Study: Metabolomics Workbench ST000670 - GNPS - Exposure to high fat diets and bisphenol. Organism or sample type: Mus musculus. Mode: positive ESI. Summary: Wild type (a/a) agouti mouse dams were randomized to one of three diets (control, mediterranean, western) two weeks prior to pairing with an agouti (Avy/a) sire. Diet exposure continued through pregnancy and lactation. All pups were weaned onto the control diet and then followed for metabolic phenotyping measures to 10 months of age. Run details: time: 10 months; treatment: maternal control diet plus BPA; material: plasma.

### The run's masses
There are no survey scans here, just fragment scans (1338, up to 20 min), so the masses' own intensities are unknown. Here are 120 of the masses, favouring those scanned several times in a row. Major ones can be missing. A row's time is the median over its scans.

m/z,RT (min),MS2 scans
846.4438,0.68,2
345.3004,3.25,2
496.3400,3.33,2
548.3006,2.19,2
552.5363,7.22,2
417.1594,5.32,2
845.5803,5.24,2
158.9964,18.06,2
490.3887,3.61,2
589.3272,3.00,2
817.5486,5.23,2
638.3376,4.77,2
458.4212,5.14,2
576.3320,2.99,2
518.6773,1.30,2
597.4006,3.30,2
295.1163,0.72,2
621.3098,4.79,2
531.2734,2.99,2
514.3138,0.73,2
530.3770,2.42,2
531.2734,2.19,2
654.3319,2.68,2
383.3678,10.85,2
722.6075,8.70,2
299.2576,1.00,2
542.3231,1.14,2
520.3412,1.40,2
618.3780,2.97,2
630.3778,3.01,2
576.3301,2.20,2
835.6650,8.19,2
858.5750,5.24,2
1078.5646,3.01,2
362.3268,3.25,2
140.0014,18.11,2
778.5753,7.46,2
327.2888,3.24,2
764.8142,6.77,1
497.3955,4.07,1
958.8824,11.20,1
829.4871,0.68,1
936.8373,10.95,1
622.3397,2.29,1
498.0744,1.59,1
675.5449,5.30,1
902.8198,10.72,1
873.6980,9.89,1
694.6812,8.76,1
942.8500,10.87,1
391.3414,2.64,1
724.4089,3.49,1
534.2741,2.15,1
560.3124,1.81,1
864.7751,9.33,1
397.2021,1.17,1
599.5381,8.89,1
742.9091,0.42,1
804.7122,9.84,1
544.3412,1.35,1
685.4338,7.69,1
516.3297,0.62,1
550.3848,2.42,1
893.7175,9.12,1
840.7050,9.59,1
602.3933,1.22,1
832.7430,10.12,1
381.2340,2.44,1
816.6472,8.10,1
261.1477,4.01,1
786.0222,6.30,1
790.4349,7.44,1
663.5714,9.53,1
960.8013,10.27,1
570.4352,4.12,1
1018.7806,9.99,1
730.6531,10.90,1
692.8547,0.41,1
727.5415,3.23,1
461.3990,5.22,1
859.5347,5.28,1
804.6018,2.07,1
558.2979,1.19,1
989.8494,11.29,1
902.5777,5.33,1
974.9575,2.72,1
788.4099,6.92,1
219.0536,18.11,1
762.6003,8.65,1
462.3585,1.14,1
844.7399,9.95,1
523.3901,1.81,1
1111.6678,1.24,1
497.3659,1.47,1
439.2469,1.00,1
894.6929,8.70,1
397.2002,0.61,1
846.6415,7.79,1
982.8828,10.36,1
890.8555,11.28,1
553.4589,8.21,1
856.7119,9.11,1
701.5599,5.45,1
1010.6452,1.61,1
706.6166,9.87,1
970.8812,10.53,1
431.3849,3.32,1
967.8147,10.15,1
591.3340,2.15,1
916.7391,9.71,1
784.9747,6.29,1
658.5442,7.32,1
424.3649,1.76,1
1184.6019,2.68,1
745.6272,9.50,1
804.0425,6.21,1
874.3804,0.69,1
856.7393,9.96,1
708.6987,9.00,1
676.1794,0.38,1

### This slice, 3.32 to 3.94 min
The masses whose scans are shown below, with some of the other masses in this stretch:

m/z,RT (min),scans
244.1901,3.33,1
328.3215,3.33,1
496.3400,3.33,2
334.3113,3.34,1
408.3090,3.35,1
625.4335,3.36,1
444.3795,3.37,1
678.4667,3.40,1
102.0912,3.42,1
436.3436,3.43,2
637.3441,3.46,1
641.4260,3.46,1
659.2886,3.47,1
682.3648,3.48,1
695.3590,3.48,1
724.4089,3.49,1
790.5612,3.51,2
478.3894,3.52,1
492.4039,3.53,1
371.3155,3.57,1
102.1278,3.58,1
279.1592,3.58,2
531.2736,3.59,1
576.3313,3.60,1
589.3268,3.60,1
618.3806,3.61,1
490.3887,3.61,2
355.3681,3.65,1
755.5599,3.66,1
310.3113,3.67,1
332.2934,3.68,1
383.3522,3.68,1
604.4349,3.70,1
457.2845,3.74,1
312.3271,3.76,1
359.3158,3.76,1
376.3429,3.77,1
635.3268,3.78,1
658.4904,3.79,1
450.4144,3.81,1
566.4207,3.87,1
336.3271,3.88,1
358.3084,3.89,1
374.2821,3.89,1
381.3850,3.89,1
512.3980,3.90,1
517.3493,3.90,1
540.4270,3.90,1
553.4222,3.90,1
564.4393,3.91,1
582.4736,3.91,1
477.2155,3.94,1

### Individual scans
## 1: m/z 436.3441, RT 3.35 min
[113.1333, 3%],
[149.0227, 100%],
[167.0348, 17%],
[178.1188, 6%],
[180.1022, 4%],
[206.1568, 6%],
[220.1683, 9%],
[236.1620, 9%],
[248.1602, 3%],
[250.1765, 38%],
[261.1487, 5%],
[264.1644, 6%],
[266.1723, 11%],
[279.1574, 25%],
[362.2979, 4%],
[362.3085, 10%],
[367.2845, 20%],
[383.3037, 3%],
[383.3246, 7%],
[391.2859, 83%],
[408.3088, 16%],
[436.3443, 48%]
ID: Best ion formula, uncertain: C26H46NO4+. Class: Benzene and substituted derivatives.
Fragment ions: 436.3443 C26H46NO4+ precursor | 408.3088 C24H42NO4+ (C2H4 lost) | 391.2859 C24H39O4+ (C2H7N lost) | 367.2845 C22H39O4+ (C4H7N lost) | 362.3085 C23H40NO2+ (C3H6O2 lost) | 167.0348 C8H7O4+ | 149.0227 C8H5O3+

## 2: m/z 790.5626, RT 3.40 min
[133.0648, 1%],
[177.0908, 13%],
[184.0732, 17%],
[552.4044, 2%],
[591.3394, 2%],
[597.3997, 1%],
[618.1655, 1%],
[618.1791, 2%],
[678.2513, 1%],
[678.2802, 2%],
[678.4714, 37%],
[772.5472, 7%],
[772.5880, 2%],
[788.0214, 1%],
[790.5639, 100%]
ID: Best ion formula, uncertain: C42H81NO10P+. A better scan would help confirm this.
Fragment ions: 790.5639 C42H81NO10P+ precursor | 772.5472 C42H79NO9P+ (H2O lost) | 678.4714 C35H69NO9P+ | 552.4044 C28H59NO7P+ | 184.0732 C5H15NO4P+ | 177.0908 C11H13O2+

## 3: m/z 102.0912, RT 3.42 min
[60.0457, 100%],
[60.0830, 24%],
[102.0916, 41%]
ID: Best ion formula, uncertain: C5H12NO+.

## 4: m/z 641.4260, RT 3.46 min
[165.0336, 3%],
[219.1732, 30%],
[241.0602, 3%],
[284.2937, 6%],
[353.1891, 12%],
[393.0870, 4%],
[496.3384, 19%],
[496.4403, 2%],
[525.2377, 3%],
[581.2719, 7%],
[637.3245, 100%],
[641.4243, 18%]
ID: Best ion formula, uncertain: C32H63N2NaO7P+. This ion alone may not settle the call. Some main peaks are unassigned, so the spectrum may be mixed.

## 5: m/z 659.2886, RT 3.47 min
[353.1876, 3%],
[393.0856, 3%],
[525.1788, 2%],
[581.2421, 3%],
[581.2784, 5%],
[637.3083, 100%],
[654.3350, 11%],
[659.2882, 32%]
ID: Best ion formula, uncertain: C33H50NaO8P2+. Some main peaks are unassigned, so the spectrum may be mixed.

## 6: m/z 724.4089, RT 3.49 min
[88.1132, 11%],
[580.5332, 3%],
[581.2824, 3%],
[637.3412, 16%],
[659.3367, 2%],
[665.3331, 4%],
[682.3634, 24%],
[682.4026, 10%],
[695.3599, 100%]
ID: Precursor loses C3H6 to 682.3634. By mass alone: 88.1132 C5H14N+.

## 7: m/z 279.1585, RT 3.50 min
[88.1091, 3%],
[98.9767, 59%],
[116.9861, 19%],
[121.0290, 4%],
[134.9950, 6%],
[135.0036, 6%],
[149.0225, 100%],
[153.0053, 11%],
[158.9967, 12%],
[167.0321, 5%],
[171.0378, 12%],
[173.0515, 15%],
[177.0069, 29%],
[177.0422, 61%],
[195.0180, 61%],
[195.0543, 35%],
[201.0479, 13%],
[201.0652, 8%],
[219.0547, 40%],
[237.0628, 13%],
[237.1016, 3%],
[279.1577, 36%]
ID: Likely formula C16H22O4 ([M+H]+, ion C16H23O4+). Some main peaks are unassigned, so the spectrum may be mixed.

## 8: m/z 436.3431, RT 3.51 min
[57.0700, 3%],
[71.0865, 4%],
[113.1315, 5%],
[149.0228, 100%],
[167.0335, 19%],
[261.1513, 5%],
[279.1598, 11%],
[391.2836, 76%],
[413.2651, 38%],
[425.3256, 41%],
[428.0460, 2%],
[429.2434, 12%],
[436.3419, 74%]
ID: Likely formula C26H42O4 ([M+NH4]+, ion C26H46NO4+). Class: Benzene and substituted derivatives. A better scan would help confirm this.
Fragment ions: 436.3419 C26H46NO4+ precursor | 391.2836 C24H39O4+ (C2H7N lost) | 279.1598 C16H23O4+ | 167.0335 C8H7O4+ | 149.0228 C8H5O3+ | 71.0865 C5H11+

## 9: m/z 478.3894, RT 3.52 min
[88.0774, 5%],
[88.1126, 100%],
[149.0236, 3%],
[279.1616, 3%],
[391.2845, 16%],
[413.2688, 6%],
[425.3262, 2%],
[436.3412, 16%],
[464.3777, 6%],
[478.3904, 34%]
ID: Best ion formula, uncertain: C29H52NO4+. A better scan would help confirm this.
Fragment ions: 478.3904 C29H52NO4+ precursor | 436.3412 C26H46NO4+ (C3H6 lost) | 391.2845 C24H39O4+ (C5H13N lost) | 88.1126 C5H14N+

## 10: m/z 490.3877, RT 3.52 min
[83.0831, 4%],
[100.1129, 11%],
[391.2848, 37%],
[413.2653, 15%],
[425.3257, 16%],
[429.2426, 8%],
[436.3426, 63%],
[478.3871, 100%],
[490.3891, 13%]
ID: By mass alone: 100.1129 C6H14N+. Formula candidates: C30H52NO4+, score 0.35.

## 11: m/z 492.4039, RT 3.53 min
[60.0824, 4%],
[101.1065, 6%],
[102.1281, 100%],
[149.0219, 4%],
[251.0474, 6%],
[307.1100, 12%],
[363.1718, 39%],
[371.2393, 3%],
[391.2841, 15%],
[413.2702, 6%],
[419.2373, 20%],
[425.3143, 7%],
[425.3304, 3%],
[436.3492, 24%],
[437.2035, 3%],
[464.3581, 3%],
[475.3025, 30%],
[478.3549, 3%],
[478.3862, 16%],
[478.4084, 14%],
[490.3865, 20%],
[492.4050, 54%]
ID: Best ion formula, uncertain: C30H54NO4+. A better scan would help confirm this.

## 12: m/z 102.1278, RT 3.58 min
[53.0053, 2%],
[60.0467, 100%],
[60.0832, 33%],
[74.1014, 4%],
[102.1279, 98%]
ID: Best ion formula, uncertain: C6H16N+.

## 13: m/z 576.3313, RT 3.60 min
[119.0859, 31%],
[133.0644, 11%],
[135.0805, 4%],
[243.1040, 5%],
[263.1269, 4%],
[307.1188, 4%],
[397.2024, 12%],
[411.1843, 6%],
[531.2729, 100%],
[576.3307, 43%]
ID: Precursor loses C2H7N to 531.2729. By mass alone: 119.0859 C9H11+.

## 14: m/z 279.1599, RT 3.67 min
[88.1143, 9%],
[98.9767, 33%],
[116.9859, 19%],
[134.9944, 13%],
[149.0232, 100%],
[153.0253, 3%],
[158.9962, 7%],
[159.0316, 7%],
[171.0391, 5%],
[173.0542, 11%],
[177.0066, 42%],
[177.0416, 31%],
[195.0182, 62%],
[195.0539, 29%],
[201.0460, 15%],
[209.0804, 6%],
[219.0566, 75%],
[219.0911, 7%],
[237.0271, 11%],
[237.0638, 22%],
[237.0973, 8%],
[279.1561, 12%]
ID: Likely formula C16H22O4 ([M+H]+, ion C16H23O4+). Some main peaks are unassigned, so the spectrum may be mixed.

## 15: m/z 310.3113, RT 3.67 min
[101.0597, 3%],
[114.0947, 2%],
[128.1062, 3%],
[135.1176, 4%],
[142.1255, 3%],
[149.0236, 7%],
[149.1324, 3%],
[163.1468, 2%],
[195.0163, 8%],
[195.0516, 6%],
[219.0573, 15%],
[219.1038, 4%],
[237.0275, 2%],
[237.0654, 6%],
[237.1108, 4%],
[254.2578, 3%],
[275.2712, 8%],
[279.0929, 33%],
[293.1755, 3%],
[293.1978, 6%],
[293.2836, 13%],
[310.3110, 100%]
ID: Best ion formula, uncertain: C20H40NO+.

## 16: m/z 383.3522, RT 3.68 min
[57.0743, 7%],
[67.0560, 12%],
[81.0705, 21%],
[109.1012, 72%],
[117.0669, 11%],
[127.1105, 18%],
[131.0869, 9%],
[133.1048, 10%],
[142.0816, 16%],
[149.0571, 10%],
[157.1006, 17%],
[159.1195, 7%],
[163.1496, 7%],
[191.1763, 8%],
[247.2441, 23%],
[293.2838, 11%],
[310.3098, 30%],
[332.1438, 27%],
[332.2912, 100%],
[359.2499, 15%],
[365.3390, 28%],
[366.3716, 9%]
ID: Best ion formula, uncertain: C24H47O3+.

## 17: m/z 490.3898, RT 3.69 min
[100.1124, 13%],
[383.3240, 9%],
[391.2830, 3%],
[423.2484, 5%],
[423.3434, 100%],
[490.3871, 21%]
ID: Best ion formula, uncertain: C30H52NO4+. A better scan would help confirm this.

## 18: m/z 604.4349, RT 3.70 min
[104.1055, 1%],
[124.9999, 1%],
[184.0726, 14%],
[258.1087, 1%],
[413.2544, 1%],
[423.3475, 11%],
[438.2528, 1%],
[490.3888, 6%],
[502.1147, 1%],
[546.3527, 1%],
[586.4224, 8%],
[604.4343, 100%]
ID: [M+H]+ of LPC 24:2, C32H62NO7P.
Fragment ions: 604.4343 C32H63NO7P+ precursor | 586.4224 C32H61NO6P+ (H2O lost) | 546.3527 C28H53NO7P+ (C4H10 lost) | 490.3888 C30H52NO4+ | 423.3475 C26H47O4+ | 258.1087 C8H21NO6P+ | 184.0726 C5H15NO4P+ | 124.9999 C2H6O4P+

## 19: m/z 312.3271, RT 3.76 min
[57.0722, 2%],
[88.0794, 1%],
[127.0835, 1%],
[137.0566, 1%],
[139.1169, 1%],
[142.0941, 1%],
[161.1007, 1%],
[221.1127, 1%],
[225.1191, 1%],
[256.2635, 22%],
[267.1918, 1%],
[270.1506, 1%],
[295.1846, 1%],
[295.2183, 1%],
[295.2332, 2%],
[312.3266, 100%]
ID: Likely formula C20H41NO ([M+H]+, ion C20H42NO+).
Fragment ions: 312.3266 C20H42NO+ precursor | 256.2635 C16H34NO+ (C4H8 lost)

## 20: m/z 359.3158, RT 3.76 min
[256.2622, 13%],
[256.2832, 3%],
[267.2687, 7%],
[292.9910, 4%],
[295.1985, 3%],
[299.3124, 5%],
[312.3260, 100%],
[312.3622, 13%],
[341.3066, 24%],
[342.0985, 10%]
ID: Ion formula C21H43O4+; adduct and structure open. A better scan would help confirm this. Some main peaks are unassigned, so the spectrum may be mixed.

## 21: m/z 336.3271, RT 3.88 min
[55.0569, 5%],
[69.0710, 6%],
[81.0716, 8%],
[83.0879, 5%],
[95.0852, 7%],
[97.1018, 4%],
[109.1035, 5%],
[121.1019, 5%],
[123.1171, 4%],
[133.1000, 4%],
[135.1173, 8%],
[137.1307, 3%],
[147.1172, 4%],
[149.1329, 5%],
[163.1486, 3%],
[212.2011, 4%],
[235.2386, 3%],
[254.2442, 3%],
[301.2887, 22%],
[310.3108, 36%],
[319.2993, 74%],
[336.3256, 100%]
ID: Best ion formula, uncertain: C22H42NO+. A better scan would help confirm this.
Fragment ions: 336.3256 C22H42NO+ precursor | 319.2993 C22H39O+ (NH3 lost) | 310.3108 C20H40NO+ (C2H2 lost) | 301.2887 C22H37+ (H2O + NH3 lost) | 212.2011 C13H26NO+ | 163.1486 C12H19+ | 149.1329 C11H17+ | 147.1172 C11H15+ | 135.1173 C10H15+ | 123.1171 C9H15+ | 121.1019 C9H13+ | 97.1018 C7H13+ | 95.0852 C7H11+ | 69.0710 C5H9+

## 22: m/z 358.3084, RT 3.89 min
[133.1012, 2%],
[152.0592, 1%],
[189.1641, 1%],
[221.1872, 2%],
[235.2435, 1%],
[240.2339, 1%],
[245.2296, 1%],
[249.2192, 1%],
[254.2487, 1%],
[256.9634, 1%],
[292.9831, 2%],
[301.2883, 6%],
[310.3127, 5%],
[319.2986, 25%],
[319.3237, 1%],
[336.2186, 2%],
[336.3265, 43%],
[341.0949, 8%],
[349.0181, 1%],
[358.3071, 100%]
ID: Ion formula C22H41NNaO+; adduct and structure open. This ion alone may not settle the call.

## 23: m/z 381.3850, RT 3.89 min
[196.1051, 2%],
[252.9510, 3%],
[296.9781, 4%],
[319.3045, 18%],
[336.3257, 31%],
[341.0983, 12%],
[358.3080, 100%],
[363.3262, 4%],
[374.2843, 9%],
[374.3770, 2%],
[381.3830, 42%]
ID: Ion formula C24H49N2O+; adduct and structure open. A better scan would help confirm this. Some main peaks are unassigned, so the spectrum may be mixed.

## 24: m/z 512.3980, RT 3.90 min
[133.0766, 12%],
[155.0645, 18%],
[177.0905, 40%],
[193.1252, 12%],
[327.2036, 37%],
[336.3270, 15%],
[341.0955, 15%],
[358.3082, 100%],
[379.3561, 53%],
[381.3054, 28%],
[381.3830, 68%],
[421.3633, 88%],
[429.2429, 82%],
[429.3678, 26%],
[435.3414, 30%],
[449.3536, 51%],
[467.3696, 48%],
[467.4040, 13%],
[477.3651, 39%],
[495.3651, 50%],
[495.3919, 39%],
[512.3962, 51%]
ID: Best ion formula, uncertain: C29H54NO6+. A better scan would help confirm this.

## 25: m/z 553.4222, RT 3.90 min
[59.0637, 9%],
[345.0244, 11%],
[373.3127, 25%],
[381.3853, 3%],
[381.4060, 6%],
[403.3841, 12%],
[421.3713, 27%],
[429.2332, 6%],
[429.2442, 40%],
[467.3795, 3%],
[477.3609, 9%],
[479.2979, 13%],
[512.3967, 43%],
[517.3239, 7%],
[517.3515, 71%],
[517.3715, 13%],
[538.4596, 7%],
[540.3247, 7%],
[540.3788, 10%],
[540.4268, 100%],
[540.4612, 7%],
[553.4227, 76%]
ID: Best ion formula, uncertain: C31H57N2O6+. This ion alone may not settle the call. Some main peaks are unassigned, so the spectrum may be mixed.

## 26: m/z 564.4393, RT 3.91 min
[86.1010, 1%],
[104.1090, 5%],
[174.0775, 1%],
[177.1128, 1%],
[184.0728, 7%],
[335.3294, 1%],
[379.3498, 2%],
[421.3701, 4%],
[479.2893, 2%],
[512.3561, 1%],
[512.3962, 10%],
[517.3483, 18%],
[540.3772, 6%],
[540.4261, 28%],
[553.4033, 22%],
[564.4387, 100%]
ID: Best ion formula, uncertain: C30H63NO6P+.

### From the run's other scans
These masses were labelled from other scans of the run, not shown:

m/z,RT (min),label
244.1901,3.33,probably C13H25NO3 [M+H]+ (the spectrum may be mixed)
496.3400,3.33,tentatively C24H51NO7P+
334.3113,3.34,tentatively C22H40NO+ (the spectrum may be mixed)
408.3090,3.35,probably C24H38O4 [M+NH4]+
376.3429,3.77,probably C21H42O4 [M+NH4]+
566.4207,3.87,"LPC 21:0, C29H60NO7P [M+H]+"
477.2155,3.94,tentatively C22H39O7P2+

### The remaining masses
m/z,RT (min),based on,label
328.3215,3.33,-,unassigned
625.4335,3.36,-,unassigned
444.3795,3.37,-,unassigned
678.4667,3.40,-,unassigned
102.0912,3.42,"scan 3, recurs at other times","tentatively C5H12NO+ (perhaps background, or a peak's tail)"
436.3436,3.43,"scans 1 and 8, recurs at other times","probably C26H42O4 [M+NH4]+ (perhaps background, or a peak's tail)"
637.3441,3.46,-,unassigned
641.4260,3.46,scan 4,tentatively C32H63N2NaO7P+ (the spectrum may be mixed)
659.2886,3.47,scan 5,tentatively C33H50NaO8P2+ (the spectrum may be mixed)
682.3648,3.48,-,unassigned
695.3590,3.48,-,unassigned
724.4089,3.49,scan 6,unassigned
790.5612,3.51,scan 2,tentatively C42H81NO10P+
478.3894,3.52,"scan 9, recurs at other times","tentatively C29H52NO4+ (perhaps background, or a peak's tail)"
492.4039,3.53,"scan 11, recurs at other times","tentatively C30H54NO4+ (perhaps background, or a peak's tail)"
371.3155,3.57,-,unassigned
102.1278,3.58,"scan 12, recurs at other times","tentatively C6H16N+ (perhaps background, or a peak's tail)"
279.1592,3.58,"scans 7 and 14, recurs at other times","probably C16H22O4 [M+H]+ (the spectrum may be mixed) (perhaps background, or a peak's tail)"
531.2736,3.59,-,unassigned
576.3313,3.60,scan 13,unassigned
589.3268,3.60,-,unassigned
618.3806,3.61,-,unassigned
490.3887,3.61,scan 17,tentatively C30H52NO4+
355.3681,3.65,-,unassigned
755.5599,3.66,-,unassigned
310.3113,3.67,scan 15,tentatively C20H40NO+
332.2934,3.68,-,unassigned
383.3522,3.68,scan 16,tentatively C24H47O3+
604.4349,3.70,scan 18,"LPC 24:2, C32H62NO7P [M+H]+"
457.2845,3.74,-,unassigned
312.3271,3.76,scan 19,probably C20H41NO [M+H]+
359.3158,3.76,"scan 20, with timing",probably [M+H]+ of the molecule that gives 376.3429 (C21H42O4)
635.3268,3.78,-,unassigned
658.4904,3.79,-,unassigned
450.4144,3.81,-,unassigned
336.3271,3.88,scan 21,tentatively C22H42NO+
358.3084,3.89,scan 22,probably C22H41NNaO+
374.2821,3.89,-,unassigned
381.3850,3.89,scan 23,probably C24H49N2O+ (the spectrum may be mixed)
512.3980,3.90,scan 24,tentatively C29H54NO6+
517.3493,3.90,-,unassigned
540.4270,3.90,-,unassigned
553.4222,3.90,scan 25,tentatively C31H57N2O6+ (the spectrum may be mixed)
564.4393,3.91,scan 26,tentatively C30H63NO6P+
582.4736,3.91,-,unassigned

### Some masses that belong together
- At 3.77 min, 2 masses probably come from one molecule, C21H42O4: 376.3429 [M+NH4]+ and 359.3158 [M+H]+.